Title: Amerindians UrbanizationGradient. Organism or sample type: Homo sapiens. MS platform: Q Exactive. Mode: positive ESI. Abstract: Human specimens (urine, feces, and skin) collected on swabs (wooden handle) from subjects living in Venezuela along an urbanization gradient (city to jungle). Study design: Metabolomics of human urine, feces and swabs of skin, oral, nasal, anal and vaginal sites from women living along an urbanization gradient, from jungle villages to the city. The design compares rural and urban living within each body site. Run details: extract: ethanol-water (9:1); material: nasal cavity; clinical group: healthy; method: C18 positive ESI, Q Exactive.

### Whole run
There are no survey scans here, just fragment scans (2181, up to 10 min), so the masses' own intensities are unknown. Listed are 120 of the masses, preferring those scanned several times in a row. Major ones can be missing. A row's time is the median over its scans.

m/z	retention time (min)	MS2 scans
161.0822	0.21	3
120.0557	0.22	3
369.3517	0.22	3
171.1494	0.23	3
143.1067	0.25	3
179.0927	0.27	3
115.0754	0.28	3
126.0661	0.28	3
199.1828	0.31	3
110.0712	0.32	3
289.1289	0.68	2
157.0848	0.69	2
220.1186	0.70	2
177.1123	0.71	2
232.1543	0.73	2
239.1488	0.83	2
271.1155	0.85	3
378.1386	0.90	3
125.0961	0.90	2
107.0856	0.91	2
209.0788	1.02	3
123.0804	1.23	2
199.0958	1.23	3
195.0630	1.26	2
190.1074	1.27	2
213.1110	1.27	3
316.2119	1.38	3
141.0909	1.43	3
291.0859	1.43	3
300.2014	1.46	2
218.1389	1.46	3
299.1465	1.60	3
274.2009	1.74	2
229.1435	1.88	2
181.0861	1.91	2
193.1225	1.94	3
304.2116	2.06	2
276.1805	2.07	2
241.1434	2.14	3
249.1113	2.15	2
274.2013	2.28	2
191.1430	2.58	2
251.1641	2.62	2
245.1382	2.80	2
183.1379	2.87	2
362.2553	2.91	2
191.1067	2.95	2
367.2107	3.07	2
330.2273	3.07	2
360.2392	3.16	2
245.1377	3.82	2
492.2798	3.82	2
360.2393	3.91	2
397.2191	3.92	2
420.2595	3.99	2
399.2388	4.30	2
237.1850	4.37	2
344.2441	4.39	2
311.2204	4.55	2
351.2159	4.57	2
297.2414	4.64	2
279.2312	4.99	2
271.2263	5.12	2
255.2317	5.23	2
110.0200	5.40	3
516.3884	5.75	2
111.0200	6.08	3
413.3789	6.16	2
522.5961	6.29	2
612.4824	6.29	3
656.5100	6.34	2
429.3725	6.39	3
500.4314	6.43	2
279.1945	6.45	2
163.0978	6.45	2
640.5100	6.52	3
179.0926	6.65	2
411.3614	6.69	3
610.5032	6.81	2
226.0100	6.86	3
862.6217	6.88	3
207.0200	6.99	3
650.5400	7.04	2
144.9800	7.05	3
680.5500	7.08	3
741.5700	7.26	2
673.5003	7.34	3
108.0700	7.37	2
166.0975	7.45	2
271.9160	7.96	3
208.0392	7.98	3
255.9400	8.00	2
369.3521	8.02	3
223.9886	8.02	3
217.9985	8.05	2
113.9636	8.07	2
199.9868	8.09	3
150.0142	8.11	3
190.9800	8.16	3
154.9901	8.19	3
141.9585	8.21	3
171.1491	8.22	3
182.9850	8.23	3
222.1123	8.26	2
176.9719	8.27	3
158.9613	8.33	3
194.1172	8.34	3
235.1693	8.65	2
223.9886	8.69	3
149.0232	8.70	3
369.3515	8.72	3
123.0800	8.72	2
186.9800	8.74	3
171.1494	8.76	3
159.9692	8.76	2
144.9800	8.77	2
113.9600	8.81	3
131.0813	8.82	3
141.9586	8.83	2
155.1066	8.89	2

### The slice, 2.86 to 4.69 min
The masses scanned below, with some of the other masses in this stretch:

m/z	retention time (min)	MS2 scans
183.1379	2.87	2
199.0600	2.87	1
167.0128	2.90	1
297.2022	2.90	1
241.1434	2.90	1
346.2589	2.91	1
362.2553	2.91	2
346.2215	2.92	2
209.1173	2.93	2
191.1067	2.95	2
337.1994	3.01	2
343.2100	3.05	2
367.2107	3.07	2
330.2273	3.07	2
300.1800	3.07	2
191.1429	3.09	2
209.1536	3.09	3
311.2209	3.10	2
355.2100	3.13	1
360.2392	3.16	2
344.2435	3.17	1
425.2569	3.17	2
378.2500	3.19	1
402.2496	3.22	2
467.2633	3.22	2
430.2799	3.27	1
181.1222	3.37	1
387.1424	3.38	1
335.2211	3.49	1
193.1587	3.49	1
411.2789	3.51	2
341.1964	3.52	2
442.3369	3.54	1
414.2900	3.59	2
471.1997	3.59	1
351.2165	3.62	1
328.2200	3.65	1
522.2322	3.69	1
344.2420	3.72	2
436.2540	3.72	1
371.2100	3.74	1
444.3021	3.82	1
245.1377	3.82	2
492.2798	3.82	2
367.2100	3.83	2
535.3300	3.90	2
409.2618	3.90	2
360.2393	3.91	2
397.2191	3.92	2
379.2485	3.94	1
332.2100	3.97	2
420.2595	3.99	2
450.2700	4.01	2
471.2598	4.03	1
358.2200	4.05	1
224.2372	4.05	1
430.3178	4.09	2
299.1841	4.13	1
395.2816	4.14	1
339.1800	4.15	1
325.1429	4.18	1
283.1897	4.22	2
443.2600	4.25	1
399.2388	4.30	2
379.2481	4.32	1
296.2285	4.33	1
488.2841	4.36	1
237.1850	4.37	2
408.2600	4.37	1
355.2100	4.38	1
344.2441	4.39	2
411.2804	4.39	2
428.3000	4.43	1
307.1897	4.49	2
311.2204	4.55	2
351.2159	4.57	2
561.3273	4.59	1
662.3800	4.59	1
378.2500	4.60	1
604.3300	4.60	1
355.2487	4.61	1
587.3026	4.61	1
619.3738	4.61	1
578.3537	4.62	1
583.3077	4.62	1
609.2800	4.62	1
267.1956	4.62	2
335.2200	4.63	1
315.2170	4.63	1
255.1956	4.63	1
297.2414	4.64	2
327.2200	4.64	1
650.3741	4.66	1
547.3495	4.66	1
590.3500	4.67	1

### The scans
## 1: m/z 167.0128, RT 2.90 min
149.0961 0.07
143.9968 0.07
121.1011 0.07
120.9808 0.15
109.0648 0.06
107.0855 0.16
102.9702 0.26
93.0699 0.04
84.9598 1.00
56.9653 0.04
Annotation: Reads as calcium adduct ion (CaC5H7N2O2+).

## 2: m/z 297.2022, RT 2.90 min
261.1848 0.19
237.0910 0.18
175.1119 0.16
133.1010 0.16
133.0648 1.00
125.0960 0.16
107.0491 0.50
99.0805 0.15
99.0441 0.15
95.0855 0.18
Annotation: By mass alone: 95.0855 C7H11+.

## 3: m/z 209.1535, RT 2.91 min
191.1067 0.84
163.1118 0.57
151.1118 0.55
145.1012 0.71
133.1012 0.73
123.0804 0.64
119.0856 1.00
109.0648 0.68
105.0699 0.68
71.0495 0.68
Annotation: Losses from the precursor: C2H6O to 163.1118. Assigned ions: 145.1012 C11H13+, 119.0856 C9H11+, 71.0495 C4H7O+. Ion C13H21O2+, likely [M+H]+ of C13H20O2; structure open.
Structure candidates for C13H20O2 [M+H]+, most likely first: CC(=O)C=CC12OC1(C)CCCC2(C)C (0.04) | CC(=O)C=CC1C(C)=CC(O)CC1(C)C (0.04) | CC(=O)C=CC1C(C)=CCC(O)C1(C)C (0.04) | other (0.88)

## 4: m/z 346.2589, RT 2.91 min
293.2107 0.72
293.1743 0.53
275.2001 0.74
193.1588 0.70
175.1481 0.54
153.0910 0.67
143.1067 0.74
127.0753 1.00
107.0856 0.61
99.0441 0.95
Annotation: Ion C18H36NO5+, likely [M+NH4]+ of C18H32O5; structure open.

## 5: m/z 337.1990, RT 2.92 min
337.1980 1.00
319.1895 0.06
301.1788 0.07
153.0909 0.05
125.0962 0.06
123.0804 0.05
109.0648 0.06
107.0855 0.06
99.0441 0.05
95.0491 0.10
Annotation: Losses from the precursor: H2O to 319.1895, 2 H2O to 301.1788. Candidate ion formulas, none certain: C19H29O5+, score 0.79. Assuming C19H29O5+: fragment formulas: 319.1895 C19H27O4+, 301.1788 C19H25O3+, 107.0855 C8H11+, 95.0491 C6H7O+.

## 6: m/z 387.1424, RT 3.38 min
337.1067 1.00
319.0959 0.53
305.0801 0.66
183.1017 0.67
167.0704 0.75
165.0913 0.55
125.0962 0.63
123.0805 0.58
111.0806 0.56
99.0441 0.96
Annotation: Assigned ions: 337.1067 C20H17O5+, 305.0801 C19H13O4+, 183.1017 C10H15O3+, 167.0704 C9H11O3+, 111.0806 C7H11O+, 99.0441 C5H7O2+. Best ion formula, uncertain: C21H23O7+.

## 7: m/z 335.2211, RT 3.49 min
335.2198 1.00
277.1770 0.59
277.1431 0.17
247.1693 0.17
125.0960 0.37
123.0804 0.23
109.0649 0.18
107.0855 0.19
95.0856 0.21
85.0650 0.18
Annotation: Composition C20H31O4+; not identified further. A better scan would help confirm this.

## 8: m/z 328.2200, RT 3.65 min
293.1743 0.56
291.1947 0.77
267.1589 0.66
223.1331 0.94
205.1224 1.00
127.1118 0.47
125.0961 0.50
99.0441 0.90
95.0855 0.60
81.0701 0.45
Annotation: Best ion formula, uncertain: C18H31O5+. What was isolated is the M+1 isotope of that ion.

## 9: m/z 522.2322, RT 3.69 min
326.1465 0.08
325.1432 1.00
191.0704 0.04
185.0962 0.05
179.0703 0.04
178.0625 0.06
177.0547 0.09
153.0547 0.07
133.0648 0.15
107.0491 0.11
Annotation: Fragment formulas: 325.1432 C20H21O4+, 133.0648 C9H9O+, 107.0491 C7H7O+. Ion C26H36NO10+, likely [M+NH4]+ of C26H32O10; structure open.
Structure candidates for C26H32O10 [M+NH4]+, most likely first: Myricatomentoside I, COc1c2ccc(c1OC1OC(CO)C(O)C(O)C1O)CCCCC(=O)CCc1ccc(O)c(c1)O2 (0.15) | COc1cc2ccc1Oc1cc(ccc1O)CCC(OC1OC(CO)C(O)C(O)C1O)CC(=O)CC2 (0.06) | other (0.79)

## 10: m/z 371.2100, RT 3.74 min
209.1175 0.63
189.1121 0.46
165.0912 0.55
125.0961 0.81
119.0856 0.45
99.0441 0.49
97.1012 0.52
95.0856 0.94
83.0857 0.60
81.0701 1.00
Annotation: Candidate ion formulas, none certain: C18H32N2O4P+, score 0.60; C20H27N4O3+, score 0.08. The first would be C18H31N2O4P as [M+H]+. Assuming C18H32N2O4P+: fragments: 95.0856 C7H11+, 83.0857 C6H11+, 81.0701 C6H9+.

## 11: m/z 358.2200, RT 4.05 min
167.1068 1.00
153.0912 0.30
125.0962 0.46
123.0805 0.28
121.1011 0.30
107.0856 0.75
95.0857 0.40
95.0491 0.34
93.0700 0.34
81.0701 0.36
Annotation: By mass alone: 107.0856 C8H11+, 95.0857 C7H11+, 93.0700 C7H9+, 81.0701 C6H9+. Candidate ion formulas, none certain: C18H32NO6+, score 0.32.

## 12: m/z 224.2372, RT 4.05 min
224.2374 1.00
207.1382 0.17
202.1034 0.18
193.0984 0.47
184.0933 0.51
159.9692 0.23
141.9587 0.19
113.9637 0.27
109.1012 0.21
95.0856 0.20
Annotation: Best ion formula, uncertain: C15H30N+. Much of the strong signal is not assigned to this ion.

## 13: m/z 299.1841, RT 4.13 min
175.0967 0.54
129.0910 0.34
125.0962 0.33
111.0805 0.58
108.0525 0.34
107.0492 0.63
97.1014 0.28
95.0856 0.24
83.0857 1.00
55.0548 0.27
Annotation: Peaks explained: 175.0967 C8H15O4+, 111.0805 C7H11O+, 107.0492 C7H7O+, 83.0857 C6H11+. Best ion formula, uncertain: C16H27O5+.

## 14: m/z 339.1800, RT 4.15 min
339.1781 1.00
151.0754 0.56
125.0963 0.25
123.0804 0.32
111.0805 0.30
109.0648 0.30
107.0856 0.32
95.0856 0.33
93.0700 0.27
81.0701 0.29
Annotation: Best ion formula, uncertain: C16H28NaO6+. This ion alone may not settle the call.

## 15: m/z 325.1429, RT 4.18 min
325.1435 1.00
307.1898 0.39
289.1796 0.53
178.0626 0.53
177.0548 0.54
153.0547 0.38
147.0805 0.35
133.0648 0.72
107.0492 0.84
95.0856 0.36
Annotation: Composition C20H21O4+; not identified further. A better scan would help confirm this.

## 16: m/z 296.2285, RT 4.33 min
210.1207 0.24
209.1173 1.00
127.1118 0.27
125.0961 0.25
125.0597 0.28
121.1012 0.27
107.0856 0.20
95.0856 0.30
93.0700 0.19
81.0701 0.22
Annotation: Best ion formula, uncertain: C18H31O3+. What was isolated is the M+1 isotope of that ion.

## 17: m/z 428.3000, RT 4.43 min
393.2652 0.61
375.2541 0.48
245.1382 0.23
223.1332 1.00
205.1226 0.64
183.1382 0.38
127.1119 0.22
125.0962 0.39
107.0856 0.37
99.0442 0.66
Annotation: Losses from the precursor: H2O + NH3 to 393.2652. Fragments: 223.1332 C13H19O3+, 99.0442 C5H7O2+. Ion C23H42NO6+, likely [M+NH4]+ of C23H38O6; structure open.

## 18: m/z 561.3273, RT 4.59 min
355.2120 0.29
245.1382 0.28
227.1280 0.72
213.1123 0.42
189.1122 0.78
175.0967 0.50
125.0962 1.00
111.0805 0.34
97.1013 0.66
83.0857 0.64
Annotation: Fragments: 227.1280 C12H19O4+, 189.1122 C9H17O4+. Best ion formula, uncertain: C28H49O11+.

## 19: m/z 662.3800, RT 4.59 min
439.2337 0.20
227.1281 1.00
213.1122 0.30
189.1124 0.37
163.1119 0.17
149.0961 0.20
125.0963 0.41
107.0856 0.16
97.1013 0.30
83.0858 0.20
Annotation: By mass alone: 107.0856 C8H11+, 97.1013 C7H13+, 83.0858 C6H11+. Candidate ion formulas, none certain: C36H57NO8P+, score 0.11.

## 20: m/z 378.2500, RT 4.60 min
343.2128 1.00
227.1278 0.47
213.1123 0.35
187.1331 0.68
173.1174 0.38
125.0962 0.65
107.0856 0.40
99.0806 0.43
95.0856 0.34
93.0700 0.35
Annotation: Losses from the precursor: H2O + NH3 to 343.2128. Fragments: 343.2128 C18H31O6+, 187.1331 C10H19O3+, 173.1174 C9H17O3+, 107.0856 C8H11+, 99.0806 C6H11O+, 93.0700 C7H9+. Best ion formula, uncertain: C18H36NO7+.

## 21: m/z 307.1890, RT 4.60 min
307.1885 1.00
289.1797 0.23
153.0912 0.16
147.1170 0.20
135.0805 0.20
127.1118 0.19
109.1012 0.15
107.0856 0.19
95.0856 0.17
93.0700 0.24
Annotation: Losses from the precursor: H2O to 289.1797. Composition C18H27O4+; not identified further. A better scan would help confirm this.

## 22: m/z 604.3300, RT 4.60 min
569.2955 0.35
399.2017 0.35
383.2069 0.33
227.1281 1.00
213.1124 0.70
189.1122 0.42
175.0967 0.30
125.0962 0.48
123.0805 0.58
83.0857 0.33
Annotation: Losses from the precursor: H2O + NH3 to 569.2955. By mass alone: 83.0857 C6H11+. Candidate ion formulas, none certain: C29H50NO12+, score 0.12.

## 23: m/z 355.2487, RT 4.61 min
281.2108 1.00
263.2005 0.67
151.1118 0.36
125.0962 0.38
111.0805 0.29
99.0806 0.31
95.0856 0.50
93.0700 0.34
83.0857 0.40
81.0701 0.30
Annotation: Assigned product ions: 281.2108 C17H29O3+, 263.2005 C17H27O2+. Ion C20H35O5+, likely [M+H]+ of C20H34O5; structure open.

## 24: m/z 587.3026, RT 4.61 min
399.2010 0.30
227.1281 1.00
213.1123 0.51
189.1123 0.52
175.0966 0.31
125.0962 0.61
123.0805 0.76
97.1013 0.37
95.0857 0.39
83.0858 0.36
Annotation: Assigned ions: 227.1281 C12H19O4+, 213.1123 C11H17O4+, 189.1123 C9H17O4+. Ion C29H47O12+, likely [M+H]+ of C29H46O12; structure open.

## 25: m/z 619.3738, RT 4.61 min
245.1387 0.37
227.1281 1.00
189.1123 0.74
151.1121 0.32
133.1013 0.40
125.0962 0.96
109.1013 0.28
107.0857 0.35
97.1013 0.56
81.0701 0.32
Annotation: By mass alone: 109.1013 C8H13+, 107.0857 C8H11+, 97.1013 C7H13+, 81.0701 C6H9+.

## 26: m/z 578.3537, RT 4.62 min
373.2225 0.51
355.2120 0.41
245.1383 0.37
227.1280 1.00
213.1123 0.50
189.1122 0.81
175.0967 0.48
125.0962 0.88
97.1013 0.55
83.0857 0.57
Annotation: Peaks explained: 373.2225 C19H33O7+, 227.1280 C12H19O4+, 213.1123 C11H17O4+, 189.1122 C9H17O4+, 97.1013 C7H13+, 83.0857 C6H11+. Best ion formula, uncertain: C28H52NO11+.

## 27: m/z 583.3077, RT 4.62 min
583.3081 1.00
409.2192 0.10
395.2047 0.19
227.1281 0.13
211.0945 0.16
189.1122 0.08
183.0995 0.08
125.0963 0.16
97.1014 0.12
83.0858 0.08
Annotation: Assigned ions: 409.2192 C20H34NaO7+, 227.1281 C12H19O4+, 211.0945 C9H16NaO4+, 189.1122 C9H17O4+, 97.1014 C7H13+, 83.0858 C6H11+. Best ion formula, uncertain: C28H48NaO11+.

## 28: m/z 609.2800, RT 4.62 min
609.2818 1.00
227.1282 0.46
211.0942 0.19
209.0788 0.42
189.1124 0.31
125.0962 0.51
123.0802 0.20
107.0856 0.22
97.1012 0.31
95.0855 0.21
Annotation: Appears at about the same time as scan 24, and the two masses fit one molecule, C29H46O12, as [M+H]+ there and [M+Na]+ here. From this scan alone: By mass alone: 107.0856 C8H11+, 97.1012 C7H13+, 95.0855 C7H11+.

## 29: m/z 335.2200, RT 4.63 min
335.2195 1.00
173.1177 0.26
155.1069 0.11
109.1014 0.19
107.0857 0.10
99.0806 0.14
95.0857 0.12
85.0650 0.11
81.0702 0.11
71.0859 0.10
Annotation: Best ion formula, uncertain: C20H31O4+. A better scan would help confirm this.

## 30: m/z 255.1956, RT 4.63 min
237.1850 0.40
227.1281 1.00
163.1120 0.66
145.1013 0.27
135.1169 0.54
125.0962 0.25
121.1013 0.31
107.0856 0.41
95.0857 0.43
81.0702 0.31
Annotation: Losses from the precursor: H2O to 237.1850. Assigned product ions: 135.1169 C10H15+, 107.0856 C8H11+, 95.0857 C7H11+. Composition C15H27O3+; not identified further.

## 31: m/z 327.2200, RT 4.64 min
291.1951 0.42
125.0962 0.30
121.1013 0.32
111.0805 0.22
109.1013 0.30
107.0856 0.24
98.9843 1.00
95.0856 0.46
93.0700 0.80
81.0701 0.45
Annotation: By mass alone: 109.1013 C8H13+, 107.0856 C8H11+, 95.0856 C7H11+, 93.0700 C7H9+, 81.0701 C6H9+.

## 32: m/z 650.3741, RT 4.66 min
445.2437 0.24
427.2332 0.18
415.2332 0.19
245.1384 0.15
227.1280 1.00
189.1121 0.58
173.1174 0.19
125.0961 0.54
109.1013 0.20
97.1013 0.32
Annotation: Fragments: 227.1280 C12H19O4+, 189.1121 C9H17O4+. Best ion formula, uncertain: C31H56NO13+.

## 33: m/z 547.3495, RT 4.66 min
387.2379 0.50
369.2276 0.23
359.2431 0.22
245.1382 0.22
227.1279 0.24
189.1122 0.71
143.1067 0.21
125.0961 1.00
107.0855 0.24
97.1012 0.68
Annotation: Fragments: 387.2379 C20H35O7+, 189.1122 C9H17O4+, 97.1012 C7H13+. Ion C28H51O10+, likely [M+H]+ of C28H50O10; structure open.

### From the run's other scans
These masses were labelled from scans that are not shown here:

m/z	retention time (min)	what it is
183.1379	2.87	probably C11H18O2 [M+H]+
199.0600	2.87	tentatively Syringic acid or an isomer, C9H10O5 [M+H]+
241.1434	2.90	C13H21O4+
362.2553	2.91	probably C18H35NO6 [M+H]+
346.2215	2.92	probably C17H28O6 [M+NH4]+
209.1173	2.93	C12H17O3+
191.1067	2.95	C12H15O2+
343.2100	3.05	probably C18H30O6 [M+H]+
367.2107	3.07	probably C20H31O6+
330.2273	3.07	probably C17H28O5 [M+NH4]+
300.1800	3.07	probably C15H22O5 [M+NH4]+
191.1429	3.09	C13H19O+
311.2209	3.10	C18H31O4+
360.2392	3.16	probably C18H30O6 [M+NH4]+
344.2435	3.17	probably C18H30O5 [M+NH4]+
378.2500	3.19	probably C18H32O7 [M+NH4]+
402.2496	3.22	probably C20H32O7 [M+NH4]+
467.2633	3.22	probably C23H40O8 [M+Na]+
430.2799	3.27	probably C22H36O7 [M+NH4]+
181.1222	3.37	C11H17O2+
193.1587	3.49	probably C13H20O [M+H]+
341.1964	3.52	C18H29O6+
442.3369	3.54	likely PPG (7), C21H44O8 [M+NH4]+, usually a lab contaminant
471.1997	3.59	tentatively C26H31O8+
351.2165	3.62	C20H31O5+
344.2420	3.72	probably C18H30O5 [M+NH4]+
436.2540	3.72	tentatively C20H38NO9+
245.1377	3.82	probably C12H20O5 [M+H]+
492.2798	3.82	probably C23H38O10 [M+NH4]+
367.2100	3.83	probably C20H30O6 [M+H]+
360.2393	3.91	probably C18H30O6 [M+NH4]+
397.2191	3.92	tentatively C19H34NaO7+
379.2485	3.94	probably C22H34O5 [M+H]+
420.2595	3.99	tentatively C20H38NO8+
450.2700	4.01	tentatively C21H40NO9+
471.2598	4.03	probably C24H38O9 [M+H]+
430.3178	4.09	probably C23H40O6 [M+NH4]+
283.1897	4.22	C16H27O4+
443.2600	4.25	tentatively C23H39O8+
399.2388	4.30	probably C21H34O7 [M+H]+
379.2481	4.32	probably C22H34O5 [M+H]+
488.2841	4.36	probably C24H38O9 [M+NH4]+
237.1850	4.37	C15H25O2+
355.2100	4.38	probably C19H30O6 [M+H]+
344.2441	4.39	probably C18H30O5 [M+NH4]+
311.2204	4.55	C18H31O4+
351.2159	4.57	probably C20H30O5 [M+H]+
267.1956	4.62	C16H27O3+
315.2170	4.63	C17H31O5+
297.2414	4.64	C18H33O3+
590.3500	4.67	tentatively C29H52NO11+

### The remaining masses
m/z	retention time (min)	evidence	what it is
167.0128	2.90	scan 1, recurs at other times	probably a calcium adduct ion (perhaps background, or a peak's tail)
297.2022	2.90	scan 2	unknown
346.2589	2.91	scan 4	probably C18H32O5 [M+NH4]+
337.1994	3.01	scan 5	unknown
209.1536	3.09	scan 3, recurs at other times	probably C13H20O2 [M+H]+ (perhaps background, or a peak's tail)
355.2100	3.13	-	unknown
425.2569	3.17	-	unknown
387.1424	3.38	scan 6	tentatively C21H23O7+
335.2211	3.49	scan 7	probably C20H31O4+
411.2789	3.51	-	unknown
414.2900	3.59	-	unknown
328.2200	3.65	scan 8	perhaps an isotope peak of C18H31O5+
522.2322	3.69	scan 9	probably C26H32O10 [M+NH4]+
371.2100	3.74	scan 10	unknown
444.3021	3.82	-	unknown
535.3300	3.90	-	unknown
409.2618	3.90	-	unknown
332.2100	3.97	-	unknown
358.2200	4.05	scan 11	unknown
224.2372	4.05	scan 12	tentatively C15H30N+ (the spectrum may be mixed)
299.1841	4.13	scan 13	tentatively C16H27O5+
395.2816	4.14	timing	probably [M+H-H2O]+ of the molecule that gives 430.3178 (C23H40O6)
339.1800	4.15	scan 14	tentatively C16H28NaO6+
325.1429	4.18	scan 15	probably C20H21O4+
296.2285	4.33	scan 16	perhaps an isotope peak of C18H31O3+
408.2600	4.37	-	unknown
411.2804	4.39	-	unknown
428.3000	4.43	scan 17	probably C23H38O6 [M+NH4]+
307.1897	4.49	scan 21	probably C18H27O4+
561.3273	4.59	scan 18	tentatively C28H49O11+
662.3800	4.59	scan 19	unknown
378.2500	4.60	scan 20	tentatively C18H36NO7+
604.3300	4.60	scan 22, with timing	probably [M+NH4]+ of the molecule that gives 587.3026 (C29H46O12)
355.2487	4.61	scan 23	probably C20H34O5 [M+H]+
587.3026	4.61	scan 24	probably C29H46O12 [M+H]+
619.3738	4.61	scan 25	unknown
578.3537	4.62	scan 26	tentatively C28H52NO11+
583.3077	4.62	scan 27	tentatively C28H48NaO11+
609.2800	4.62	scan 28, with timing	probably [M+Na]+ of the molecule that gives 587.3026 (C29H46O12)
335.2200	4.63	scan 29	tentatively C20H31O4+
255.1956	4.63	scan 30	C15H27O3+
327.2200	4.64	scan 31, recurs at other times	unknown (perhaps background, or a peak's tail)
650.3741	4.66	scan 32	tentatively C31H56NO13+
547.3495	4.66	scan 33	probably C28H50O10 [M+H]+

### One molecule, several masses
- At 4.09 min, 2 masses probably come from one molecule, C23H40O6: 430.3178 [M+NH4]+ and 395.2816 [M+H-H2O]+.
- At 4.61 min, 3 masses probably come from one molecule, C29H46O12: 587.3026 [M+H]+, 609.2800 [M+Na]+ and 604.3300 [M+NH4]+.